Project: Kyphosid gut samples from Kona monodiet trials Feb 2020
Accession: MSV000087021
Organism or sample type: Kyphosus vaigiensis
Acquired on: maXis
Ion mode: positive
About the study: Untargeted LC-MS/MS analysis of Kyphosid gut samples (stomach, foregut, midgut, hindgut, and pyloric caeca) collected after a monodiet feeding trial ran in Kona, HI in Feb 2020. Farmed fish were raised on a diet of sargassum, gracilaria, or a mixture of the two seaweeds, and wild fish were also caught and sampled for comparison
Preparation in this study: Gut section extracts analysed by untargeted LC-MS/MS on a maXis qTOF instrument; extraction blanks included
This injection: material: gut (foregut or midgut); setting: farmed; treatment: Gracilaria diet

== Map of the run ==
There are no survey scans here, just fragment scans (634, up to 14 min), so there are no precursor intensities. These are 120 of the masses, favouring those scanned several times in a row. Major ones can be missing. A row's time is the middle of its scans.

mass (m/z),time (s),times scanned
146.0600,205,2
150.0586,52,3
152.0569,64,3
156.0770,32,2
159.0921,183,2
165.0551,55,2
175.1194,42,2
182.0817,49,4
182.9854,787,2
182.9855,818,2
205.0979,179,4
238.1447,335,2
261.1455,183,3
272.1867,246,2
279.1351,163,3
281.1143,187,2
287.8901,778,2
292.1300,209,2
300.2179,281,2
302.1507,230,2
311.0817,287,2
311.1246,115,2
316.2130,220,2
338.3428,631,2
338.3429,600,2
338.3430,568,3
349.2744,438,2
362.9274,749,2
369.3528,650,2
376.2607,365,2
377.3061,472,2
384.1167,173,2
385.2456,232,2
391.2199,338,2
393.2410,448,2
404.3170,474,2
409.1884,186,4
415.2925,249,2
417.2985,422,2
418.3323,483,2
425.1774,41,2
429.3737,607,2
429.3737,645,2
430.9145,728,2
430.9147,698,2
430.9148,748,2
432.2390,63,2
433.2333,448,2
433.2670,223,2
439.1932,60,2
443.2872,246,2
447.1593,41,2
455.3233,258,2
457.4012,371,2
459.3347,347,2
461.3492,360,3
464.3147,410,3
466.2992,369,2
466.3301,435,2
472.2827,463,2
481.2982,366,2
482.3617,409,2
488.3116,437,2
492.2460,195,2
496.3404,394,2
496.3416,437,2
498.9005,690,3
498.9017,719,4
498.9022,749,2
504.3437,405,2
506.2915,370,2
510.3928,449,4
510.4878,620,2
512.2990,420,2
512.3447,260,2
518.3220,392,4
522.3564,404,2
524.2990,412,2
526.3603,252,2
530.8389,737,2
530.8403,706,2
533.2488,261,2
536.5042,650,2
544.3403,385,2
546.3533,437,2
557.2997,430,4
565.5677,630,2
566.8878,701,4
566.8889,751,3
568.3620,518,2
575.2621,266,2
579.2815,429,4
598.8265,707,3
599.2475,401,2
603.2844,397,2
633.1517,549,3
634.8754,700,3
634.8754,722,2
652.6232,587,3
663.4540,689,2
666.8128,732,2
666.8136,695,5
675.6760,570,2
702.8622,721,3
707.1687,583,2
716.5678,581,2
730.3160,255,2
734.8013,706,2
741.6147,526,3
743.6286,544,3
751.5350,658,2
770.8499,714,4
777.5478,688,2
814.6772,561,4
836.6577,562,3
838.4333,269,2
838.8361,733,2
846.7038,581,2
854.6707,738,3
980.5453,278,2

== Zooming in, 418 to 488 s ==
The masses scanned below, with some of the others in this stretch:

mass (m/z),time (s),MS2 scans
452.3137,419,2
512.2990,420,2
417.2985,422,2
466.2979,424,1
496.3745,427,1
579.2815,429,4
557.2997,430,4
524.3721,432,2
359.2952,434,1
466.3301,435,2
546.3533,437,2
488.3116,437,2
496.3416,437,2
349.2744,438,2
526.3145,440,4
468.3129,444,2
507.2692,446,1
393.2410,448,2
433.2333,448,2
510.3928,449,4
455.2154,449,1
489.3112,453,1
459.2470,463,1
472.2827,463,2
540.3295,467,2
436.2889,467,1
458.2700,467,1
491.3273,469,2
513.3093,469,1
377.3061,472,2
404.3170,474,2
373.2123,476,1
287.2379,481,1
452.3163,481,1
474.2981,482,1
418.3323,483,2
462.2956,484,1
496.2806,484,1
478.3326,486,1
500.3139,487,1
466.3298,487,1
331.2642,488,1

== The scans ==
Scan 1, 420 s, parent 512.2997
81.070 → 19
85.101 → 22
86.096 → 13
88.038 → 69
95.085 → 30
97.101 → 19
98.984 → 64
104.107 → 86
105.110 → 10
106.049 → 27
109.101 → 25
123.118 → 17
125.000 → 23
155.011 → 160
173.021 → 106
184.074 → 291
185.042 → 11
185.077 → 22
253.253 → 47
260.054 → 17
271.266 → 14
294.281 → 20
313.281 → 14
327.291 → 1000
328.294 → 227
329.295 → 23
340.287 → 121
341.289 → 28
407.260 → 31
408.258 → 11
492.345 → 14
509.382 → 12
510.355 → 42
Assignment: Probably LPS 17:0, C23H46NO9P, as [M+H]+. Confidence 0.73.
Peaks: m/z 327.291 C20H39O3+; m/z 253.253 C17H33O+; m/z 184.074 C5H15NO4P+; m/z 173.021 C3H10O6P+; m/z 155.011 C3H8O5P+; m/z 104.107 C5H14NO+; m/z 98.984 H4O4P+; m/z 88.038 C3H6NO2+

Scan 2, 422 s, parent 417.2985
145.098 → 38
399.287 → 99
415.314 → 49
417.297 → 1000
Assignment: Tentative composition C24H42NaO4+. Confidence 0.90.
Possible structures for C24H42O4 [M+Na]+ (probability): CCCCCC(C)(O)C=CC1C(O)CC(O)C1CC=CCCCC(=O)C(C)C, p=0.11; something else, p=0.89
Peaks: m/z 417.297 C24H42NaO4+ (precursor); m/z 399.287 C24H40NaO3+ loss of H2O

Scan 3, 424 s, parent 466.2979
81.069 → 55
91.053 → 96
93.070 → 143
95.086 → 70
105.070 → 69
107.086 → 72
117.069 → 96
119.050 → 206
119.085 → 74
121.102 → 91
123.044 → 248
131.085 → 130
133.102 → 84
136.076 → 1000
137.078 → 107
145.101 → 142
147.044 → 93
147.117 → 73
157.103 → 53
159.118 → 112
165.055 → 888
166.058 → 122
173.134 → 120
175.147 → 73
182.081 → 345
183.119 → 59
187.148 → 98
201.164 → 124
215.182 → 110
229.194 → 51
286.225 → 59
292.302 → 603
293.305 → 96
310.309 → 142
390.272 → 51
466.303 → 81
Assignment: Probably FA 20:5 amide of tyrosine, C29H39NO4, as [M+H]+. Confidence 0.74.
Peaks: m/z 229.194 C17H25+; m/z 201.164 C15H21+; m/z 187.148 C14H19+; m/z 182.081 C9H12NO3+; m/z 175.147 C13H19+; m/z 165.055 C9H9O3+; m/z 147.117 C11H15+; m/z 147.044 C9H7O2+; m/z 145.101 C11H13+; m/z 136.076 C8H10NO+; m/z 131.085 C10H11+; m/z 123.044 C7H7O2+; m/z 121.102 C9H13+; m/z 119.085 C9H11+; m/z 107.086 C8H11+; m/z 105.070 C8H9+; m/z 95.086 C7H11+; m/z 93.070 C7H9+; m/z 81.069 C6H9+

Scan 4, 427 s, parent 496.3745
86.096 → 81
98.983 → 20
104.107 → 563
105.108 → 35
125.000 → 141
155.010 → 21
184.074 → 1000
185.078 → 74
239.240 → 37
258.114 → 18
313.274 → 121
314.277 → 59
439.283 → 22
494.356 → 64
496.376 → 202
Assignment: Tentative composition C25H55NO6P+. A better scan would help confirm this.

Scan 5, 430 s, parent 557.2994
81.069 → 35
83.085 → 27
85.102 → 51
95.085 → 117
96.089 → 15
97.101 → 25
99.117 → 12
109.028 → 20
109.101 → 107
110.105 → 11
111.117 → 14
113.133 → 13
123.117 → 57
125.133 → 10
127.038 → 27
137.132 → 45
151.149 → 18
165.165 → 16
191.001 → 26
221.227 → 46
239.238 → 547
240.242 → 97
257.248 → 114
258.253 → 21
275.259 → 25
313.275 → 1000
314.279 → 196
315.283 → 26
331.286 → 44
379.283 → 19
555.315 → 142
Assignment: Tentatively the lipid SQMG 16:0 (C25H48O11S, [M+H]+). Confidence 0.66.
Peaks: m/z 313.275 C19H37O3+; m/z 257.248 C16H33O2+; m/z 239.238 C16H31O+; m/z 221.227 C16H29+; m/z 137.132 C10H17+; m/z 123.117 C9H15+; m/z 109.101 C8H13+; m/z 95.085 C7H11+; m/z 85.102 C6H13+

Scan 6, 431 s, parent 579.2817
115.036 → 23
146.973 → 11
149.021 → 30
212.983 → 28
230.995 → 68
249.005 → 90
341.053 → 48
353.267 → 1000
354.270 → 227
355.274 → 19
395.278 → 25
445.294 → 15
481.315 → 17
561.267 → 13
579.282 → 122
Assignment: Appears at about the same time as scan 5, and together they fit one molecule, C25H48O11S, as [M+H]+ there and [M+Na]+ here. Probably SQMG 16:0, C25H48O11S, as [M+Na]+. Confidence 0.75.
Peaks: m/z 579.282 C25H48NaO11S+ (precursor); m/z 249.005 C6H10NaO7S+; m/z 230.995 C8H7O6S+

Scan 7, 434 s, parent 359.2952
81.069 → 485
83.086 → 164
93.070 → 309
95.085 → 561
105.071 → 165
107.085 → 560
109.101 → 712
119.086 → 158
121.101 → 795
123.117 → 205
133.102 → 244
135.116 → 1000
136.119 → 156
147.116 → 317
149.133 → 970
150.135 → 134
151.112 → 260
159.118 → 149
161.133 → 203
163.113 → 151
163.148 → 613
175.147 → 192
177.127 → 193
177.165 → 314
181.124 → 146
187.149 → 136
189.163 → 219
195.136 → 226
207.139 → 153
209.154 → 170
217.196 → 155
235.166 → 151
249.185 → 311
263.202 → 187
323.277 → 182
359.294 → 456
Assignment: Level 2: Lithocholic acid | C24H40O3 | [M+H-H2O]+ | CC(CCC(=O)O)C1CCC2C3CCC4CC(O)CCC4(C)C3CCC12C.
Peaks: m/z 359.294 C24H39O2+ (precursor); m/z 263.202 C17H27O2+ loss of C7H12; m/z 249.185 C16H25O2+; m/z 217.196 C16H25+; m/z 209.154 C13H21O2+; m/z 189.163 C14H21+; m/z 187.149 C14H19+; m/z 177.165 C13H21+; m/z 177.127 C12H17O+; m/z 175.147 C13H19+; m/z 163.148 C12H19+; m/z 161.133 C12H17+; m/z 151.112 C10H15O+; m/z 149.133 C11H17+; m/z 147.116 C11H15+; m/z 135.116 C10H15+; m/z 133.102 C10H13+; m/z 123.117 C9H15+; m/z 121.101 C9H13+; m/z 119.086 C9H11+; m/z 109.101 C8H13+; m/z 107.085 C8H11+; m/z 105.071 C8H9+; m/z 95.085 C7H11+; m/z 93.070 C7H9+; m/z 83.086 C6H11+; m/z 81.069 C6H9+

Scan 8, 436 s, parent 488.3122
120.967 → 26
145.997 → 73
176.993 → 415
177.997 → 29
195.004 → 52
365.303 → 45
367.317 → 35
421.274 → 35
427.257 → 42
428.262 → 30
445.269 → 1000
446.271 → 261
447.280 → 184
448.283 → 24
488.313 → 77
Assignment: Probably LPE O-18:1, C23H48NO6P, as [M+Na]+. Confidence 0.71.
Peaks: m/z 488.313 C23H48NNaO6P+ (precursor); m/z 445.269 C21H43NaO6P+ loss of C2H5N; m/z 427.257 C21H41NaO5P+ loss of C2H7NO; m/z 365.303 C21H42NaO3+; m/z 195.004 C3H9NaO6P+; m/z 176.993 C3H7NaO5P+; m/z 145.997 C2H6NNaO3P+

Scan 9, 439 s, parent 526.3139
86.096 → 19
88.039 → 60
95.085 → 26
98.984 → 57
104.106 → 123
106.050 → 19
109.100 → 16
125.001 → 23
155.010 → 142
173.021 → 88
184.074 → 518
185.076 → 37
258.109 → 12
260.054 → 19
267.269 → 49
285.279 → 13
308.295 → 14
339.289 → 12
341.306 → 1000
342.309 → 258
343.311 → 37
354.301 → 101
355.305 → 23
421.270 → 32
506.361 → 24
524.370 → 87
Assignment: Tentatively the lipid LPS 18:0 (C24H48NO9P, [M+H]+). Confidence 0.58.
Peaks: m/z 354.301 C21H40NO3+; m/z 341.306 C21H41O3+; m/z 267.269 C18H35O+; m/z 184.074 C5H15NO4P+; m/z 173.021 C3H10O6P+; m/z 155.010 C3H8O5P+; m/z 104.106 C5H14NO+; m/z 98.984 H4O4P+; m/z 88.039 C3H6NO2+

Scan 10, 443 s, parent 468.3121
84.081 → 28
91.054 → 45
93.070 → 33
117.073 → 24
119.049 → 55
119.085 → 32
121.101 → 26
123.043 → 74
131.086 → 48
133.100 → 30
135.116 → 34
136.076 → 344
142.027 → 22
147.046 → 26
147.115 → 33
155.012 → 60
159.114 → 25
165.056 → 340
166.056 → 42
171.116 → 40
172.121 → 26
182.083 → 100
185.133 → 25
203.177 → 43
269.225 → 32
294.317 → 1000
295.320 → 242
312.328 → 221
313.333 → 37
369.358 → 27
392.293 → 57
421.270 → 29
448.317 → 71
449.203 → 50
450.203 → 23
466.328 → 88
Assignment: Tentatively the lipid FA 20:4 amide of tyrosine (C29H41NO4, [M+H]+).

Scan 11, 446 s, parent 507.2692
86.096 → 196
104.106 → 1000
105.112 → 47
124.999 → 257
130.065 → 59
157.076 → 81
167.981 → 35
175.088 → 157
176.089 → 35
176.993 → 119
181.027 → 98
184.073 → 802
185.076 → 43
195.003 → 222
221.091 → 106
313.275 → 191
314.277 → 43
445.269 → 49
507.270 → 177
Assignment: By mass alone: 157.076 C10H9N2+, 130.065 C9H8N+, 86.096 C5H12N+.

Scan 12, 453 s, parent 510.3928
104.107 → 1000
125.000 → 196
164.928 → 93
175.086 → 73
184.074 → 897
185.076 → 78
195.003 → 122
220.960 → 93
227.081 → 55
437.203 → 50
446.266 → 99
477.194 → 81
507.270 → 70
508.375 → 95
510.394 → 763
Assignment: Tentatively the lipid LPC O-18:0 (C26H56NO6P, [M+H]+). A better scan would help confirm this. Confidence 0.62.
Peaks: m/z 510.394 C26H57NO6P+ (precursor); m/z 184.074 C5H15NO4P+; m/z 125.000 C2H6O4P+; m/z 104.107 C5H14NO+

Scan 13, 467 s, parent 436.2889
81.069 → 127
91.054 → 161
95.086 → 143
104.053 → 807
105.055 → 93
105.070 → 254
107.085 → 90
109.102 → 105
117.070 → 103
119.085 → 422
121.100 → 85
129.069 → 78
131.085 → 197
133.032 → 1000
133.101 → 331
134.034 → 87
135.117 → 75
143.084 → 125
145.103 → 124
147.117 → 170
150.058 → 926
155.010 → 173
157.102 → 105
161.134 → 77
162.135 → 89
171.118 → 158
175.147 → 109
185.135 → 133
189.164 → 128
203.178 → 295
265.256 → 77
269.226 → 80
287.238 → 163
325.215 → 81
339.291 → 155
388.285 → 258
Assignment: Ion C25H42NO3S+, likely [M+H]+ of C25H41NO3S; structure open. Confidence 0.98.
Peaks: m/z 388.285 C24H38NO3+ loss of CH4S; m/z 325.215 C22H29O2+; m/z 287.238 C20H31O+; m/z 269.226 C20H29+; m/z 203.178 C15H23+; m/z 189.164 C14H21+; m/z 185.135 C11H21S+; m/z 175.147 C13H19+; m/z 157.102 C12H13+; m/z 150.058 C5H12NO2S+; m/z 147.117 C11H15+; m/z 135.117 C10H15+; m/z 133.101 C10H13+; m/z 133.032 C5H9O2S+; m/z 131.085 C10H11+; m/z 129.069 C10H9+; m/z 121.100 C9H13+; m/z 119.085 C9H11+; m/z 117.070 C9H9+; m/z 109.102 C8H13+; m/z 107.085 C8H11+; m/z 105.070 C8H9+; m/z 104.053 C4H10NS+; m/z 95.086 C7H11+; m/z 91.054 C7H7+

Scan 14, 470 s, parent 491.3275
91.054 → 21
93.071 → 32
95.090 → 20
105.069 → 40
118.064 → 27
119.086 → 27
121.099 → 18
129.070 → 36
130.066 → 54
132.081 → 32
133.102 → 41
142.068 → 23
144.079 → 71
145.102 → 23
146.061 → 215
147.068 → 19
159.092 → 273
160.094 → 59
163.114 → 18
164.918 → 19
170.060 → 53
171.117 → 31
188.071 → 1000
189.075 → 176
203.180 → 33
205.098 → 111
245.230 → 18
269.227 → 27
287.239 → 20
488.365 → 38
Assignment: Tentatively the lipid FA 20:4 amide of tryptophan (C31H42N2O3, [M+H]+). Confidence 0.57.
Peaks: m/z 205.098 C11H13N2O2+; m/z 188.071 C11H10NO2+; m/z 170.060 C11H8NO+; m/z 159.092 C10H11N2+; m/z 133.102 C10H13+; m/z 130.066 C9H8N+

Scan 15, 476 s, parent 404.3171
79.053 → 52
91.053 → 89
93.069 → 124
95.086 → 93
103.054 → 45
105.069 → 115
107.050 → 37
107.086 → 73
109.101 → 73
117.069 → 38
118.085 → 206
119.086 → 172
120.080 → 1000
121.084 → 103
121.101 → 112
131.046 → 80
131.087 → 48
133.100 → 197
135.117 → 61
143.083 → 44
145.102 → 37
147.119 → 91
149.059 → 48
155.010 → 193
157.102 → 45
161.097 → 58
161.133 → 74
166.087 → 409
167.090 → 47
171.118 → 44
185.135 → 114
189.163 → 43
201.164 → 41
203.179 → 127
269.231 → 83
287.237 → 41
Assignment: [M+H]+ of C25H41NO3; probably Phe-C16:0, CCCCCCCCCCCCCCCC(=O)NC(Cc1ccccc1)C(=O)O or a near isomer. Confidence 0.79. Likely class: Carboxylic acids and derivatives.
Possible structures for C25H41NO3 [M+H]+ (probability): Phe-C16:0, CCCCCCCCCCCCCCCC(=O)NC(Cc1ccccc1)C(=O)O, p=0.15; something else, p=0.85
Peaks: m/z 287.237 C20H31O+; m/z 203.179 C15H23+; m/z 201.164 C15H21+; m/z 189.163 C14H21+; m/z 166.087 C9H12NO2+; m/z 161.133 C12H17+; m/z 161.097 C11H13O+; m/z 157.102 C12H13+; m/z 135.117 C10H15+; m/z 133.100 C10H13+; m/z 121.101 C9H13+; m/z 120.080 C8H10N+; m/z 119.086 C9H11+; m/z 109.101 C8H13+; m/z 105.069 C8H9+; m/z 103.054 C8H7+; m/z 95.086 C7H11+

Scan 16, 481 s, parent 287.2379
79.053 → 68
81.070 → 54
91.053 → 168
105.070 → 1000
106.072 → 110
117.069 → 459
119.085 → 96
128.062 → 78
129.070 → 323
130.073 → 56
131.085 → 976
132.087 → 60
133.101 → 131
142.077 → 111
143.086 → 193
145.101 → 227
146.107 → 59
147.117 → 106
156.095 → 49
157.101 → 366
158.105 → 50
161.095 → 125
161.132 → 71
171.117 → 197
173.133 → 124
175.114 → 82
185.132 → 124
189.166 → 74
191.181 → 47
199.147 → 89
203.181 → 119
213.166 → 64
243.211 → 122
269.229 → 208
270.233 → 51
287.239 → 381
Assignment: Composition C20H31O+; not identified further. Confidence 1.00.
Peaks: m/z 287.239 C20H31O+ (precursor); m/z 243.211 C18H27+ loss of C2H4O; m/z 199.147 C15H19+ loss of C5H12O; m/z 185.132 C14H17+; m/z 173.133 C13H17+; m/z 171.117 C13H15+; m/z 161.132 C12H17+; m/z 157.101 C12H13+; m/z 147.117 C11H15+; m/z 145.101 C11H13+; m/z 143.086 C11H11+; m/z 142.077 C11H10+•; m/z 133.101 C10H13+; m/z 131.085 C10H11+; m/z 129.070 C10H9+; m/z 119.085 C9H11+; m/z 117.069 C9H9+; m/z 105.070 C8H9+; m/z 81.070 C6H9+

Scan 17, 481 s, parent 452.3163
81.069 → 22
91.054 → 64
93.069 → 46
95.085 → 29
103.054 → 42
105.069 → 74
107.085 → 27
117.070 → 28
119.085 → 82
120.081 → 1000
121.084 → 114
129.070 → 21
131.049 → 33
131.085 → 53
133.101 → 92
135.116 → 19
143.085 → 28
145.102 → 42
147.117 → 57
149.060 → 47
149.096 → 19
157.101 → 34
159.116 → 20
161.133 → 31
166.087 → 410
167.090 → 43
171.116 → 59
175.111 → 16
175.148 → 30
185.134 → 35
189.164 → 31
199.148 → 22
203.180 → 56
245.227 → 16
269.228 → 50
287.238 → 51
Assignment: Lipid FA 20:4 amide of phenylalanine (C29H41NO3, [M+H]+), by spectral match. Double-bond position and branching are not determined.
Peaks: m/z 287.238 C20H31O+; m/z 269.228 C20H29+; m/z 245.227 C18H29+; m/z 203.180 C15H23+; m/z 199.148 C15H19+; m/z 189.164 C14H21+; m/z 175.148 C13H19+; m/z 171.116 C13H15+; m/z 166.087 C9H12NO2+; m/z 161.133 C12H17+; m/z 159.116 C12H15+; m/z 157.101 C12H13+; m/z 149.096 C10H13O+; m/z 149.060 C9H9O2+; m/z 147.117 C11H15+; m/z 145.102 C11H13+; m/z 143.085 C11H11+; m/z 135.116 C10H15+; m/z 133.101 C10H13+; m/z 131.085 C10H11+; m/z 131.049 C9H7O+; m/z 129.070 C10H9+; m/z 120.081 C8H10N+; m/z 119.085 C9H11+; m/z 117.070 C9H9+; m/z 107.085 C8H11+; m/z 103.054 C8H7+; m/z 95.085 C7H11+; m/z 93.069 C7H9+; m/z 91.054 C7H7+; m/z 81.069 C6H9+

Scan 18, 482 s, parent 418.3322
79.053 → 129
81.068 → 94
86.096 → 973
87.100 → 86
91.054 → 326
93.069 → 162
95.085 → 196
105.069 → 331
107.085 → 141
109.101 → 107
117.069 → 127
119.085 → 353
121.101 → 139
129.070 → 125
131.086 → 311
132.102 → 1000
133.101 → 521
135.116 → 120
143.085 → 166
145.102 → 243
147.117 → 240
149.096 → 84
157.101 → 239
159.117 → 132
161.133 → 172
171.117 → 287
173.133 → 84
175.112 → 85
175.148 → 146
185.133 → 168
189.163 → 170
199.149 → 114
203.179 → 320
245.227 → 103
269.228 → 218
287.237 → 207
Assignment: Ion C26H44NO3+, likely [M+H]+ of C26H43NO3; structure open. Confidence 0.94.
Peaks: m/z 287.237 C20H31O+; m/z 269.228 C20H29+; m/z 245.227 C18H29+; m/z 203.179 C15H23+; m/z 199.149 C15H19+; m/z 189.163 C14H21+; m/z 185.133 C14H17+; m/z 175.148 C13H19+; m/z 175.112 C12H15O+; m/z 173.133 C13H17+; m/z 171.117 C13H15+; m/z 161.133 C12H17+; m/z 159.117 C12H15+; m/z 157.101 C12H13+; m/z 149.096 C10H13O+; m/z 147.117 C11H15+; m/z 145.102 C11H13+; m/z 143.085 C11H11+; m/z 135.116 C10H15+; m/z 133.101 C10H13+; m/z 132.102 C6H14NO2+; m/z 131.086 C10H11+; m/z 129.070 C10H9+; m/z 121.101 C9H13+; m/z 119.085 C9H11+; m/z 117.069 C9H9+; m/z 109.101 C8H13+; m/z 107.085 C8H11+; m/z 105.069 C8H9+; m/z 95.085 C7H11+; m/z 93.069 C7H9+; m/z 91.054 C7H7+; m/z 86.096 C5H12N+; m/z 79.053 C6H7+

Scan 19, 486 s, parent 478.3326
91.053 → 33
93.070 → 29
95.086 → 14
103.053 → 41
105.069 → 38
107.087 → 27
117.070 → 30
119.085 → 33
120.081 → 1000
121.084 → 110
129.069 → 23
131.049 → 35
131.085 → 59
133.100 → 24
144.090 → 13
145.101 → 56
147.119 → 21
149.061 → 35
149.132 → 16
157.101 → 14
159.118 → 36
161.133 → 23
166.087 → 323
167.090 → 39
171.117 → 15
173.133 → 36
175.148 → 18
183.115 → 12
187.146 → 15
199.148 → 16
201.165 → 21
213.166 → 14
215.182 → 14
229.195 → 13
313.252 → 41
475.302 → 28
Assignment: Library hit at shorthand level: FA 22:5 amide of phenylalanine | C31H43NO3 | [M+H]+.
Peaks: m/z 313.252 C22H33O+; m/z 229.195 C17H25+; m/z 175.148 C13H19+; m/z 171.117 C13H15+; m/z 166.087 C9H12NO2+; m/z 161.133 C12H17+; m/z 159.118 C12H15+; m/z 157.101 C12H13+; m/z 149.132 C11H17+; m/z 145.101 C11H13+; m/z 133.100 C10H13+; m/z 131.085 C10H11+; m/z 131.049 C9H7O+; m/z 129.069 C10H9+; m/z 120.081 C8H10N+; m/z 119.085 C9H11+; m/z 117.070 C9H9+; m/z 105.069 C8H9+; m/z 95.086 C7H11+; m/z 93.070 C7H9+; m/z 91.053 C7H7+

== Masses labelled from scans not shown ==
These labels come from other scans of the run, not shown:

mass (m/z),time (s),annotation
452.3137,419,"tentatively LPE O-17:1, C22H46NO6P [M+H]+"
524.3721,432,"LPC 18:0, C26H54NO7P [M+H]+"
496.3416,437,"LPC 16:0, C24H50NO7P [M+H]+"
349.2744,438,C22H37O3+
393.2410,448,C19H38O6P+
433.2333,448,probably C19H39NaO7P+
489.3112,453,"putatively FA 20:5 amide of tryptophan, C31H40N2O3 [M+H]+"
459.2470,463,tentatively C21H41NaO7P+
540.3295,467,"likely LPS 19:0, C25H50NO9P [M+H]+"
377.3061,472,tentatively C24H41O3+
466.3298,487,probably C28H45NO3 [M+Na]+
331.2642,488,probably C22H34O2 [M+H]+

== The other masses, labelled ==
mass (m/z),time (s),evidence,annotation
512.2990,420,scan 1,"likely LPS 17:0, C23H46NO9P [M+H]+"
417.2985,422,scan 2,tentatively C24H42NaO4+
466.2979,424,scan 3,"likely FA 20:5 amide of tyrosine, C29H39NO4 [M+H]+"
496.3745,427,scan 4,tentatively C25H55NO6P+
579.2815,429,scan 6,"likely SQMG 16:0, C25H48O11S [M+Na]+"
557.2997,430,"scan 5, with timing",probably [M+H]+ of the molecule that gives 579.2815 (likely SQMG 16:0)
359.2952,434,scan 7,"putatively Lithocholic acid, C24H40O3 [M+H-H2O]+"
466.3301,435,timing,probably [M+H]+ of the molecule that gives 488.3116 (likely LPE O-18:1)
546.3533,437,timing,probably [M+Na]+ of the molecule that gives 524.3721 (LPC 18:0)
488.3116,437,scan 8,"likely LPE O-18:1, C23H48NO6P [M+Na]+"
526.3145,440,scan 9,"tentatively LPS 18:0, C24H48NO9P [M+H]+"
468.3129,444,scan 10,"tentatively FA 20:4 amide of tyrosine, C29H41NO4 [M+H]+"
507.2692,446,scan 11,not assigned
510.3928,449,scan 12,"tentatively LPC O-18:0, C26H56NO6P [M+H]+"
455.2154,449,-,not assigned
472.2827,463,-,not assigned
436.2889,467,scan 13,probably C25H41NO3S [M+H]+
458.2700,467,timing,probably [M+Na]+ of the molecule that gives 436.2889 (C25H41NO3S)
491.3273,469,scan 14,"tentatively FA 20:4 amide of tryptophan, C31H42N2O3 [M+H]+"
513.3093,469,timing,probably [M+Na]+ of the molecule that gives 491.3273 (tentatively FA 20:4 amide of tryptophan)
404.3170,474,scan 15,"likely Phe-C16:0 or an isomer, C25H41NO3 [M+H]+"
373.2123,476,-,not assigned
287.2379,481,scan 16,C20H31O+
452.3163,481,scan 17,"putatively FA 20:4 amide of phenylalanine, C29H41NO3 [M+H]+"
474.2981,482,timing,probably [M+Na]+ of the molecule that gives 452.3163 (putatively FA 20:4 amide of phenylalanine)
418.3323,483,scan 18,probably C26H43NO3 [M+H]+
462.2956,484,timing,probably [M+2Na-H]+ of the molecule that gives 418.3323 (C26H43NO3)
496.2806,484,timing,probably [M+2Na-H]+ of the molecule that gives 452.3163 (putatively FA 20:4 amide of phenylalanine)
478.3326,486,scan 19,"putatively FA 22:5 amide of phenylalanine, C31H43NO3 [M+H]+"
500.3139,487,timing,probably [M+Na]+ of the molecule that gives 478.3326 (putatively FA 22:5 amide of phenylalanine)

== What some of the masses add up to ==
- At 429 s, 2 masses probably come from one molecule, likely SQMG 16:0 (C25H48O11S): 579.2815 [M+Na]+ and 557.2997 [M+H]+.
- At 432 s, 2 masses probably come from one molecule, LPC 18:0 (C26H54NO7P): 524.3721 [M+H]+ and 546.3533 [M+Na]+.
- At 437 s, 2 masses probably come from one molecule, likely LPE O-18:1 (C23H48NO6P): 488.3116 [M+Na]+ and 466.3301 [M+H]+.
- At 467 s, 2 masses probably come from one molecule, C25H41NO3S: 436.2889 [M+H]+ and 458.2700 [M+Na]+.
- At 469 s, 2 masses probably come from one molecule, tentatively FA 20:4 amide of tryptophan (C31H42N2O3): 491.3273 [M+H]+ and 513.3093 [M+Na]+.
- At 481 s, 3 masses probably come from one molecule, putatively FA 20:4 amide of phenylalanine (C29H41NO3): 452.3163 [M+H]+, 474.2981 [M+Na]+ and 496.2806 [M+2Na-H]+.
- At 483 s, 2 masses probably come from one molecule, C26H43NO3: 418.3323 [M+H]+ and 462.2956 [M+2Na-H]+.
- At 486 s, 2 masses probably come from one molecule, putatively FA 22:5 amide of phenylalanine (C31H43NO3): 478.3326 [M+H]+ and 500.3139 [M+Na]+.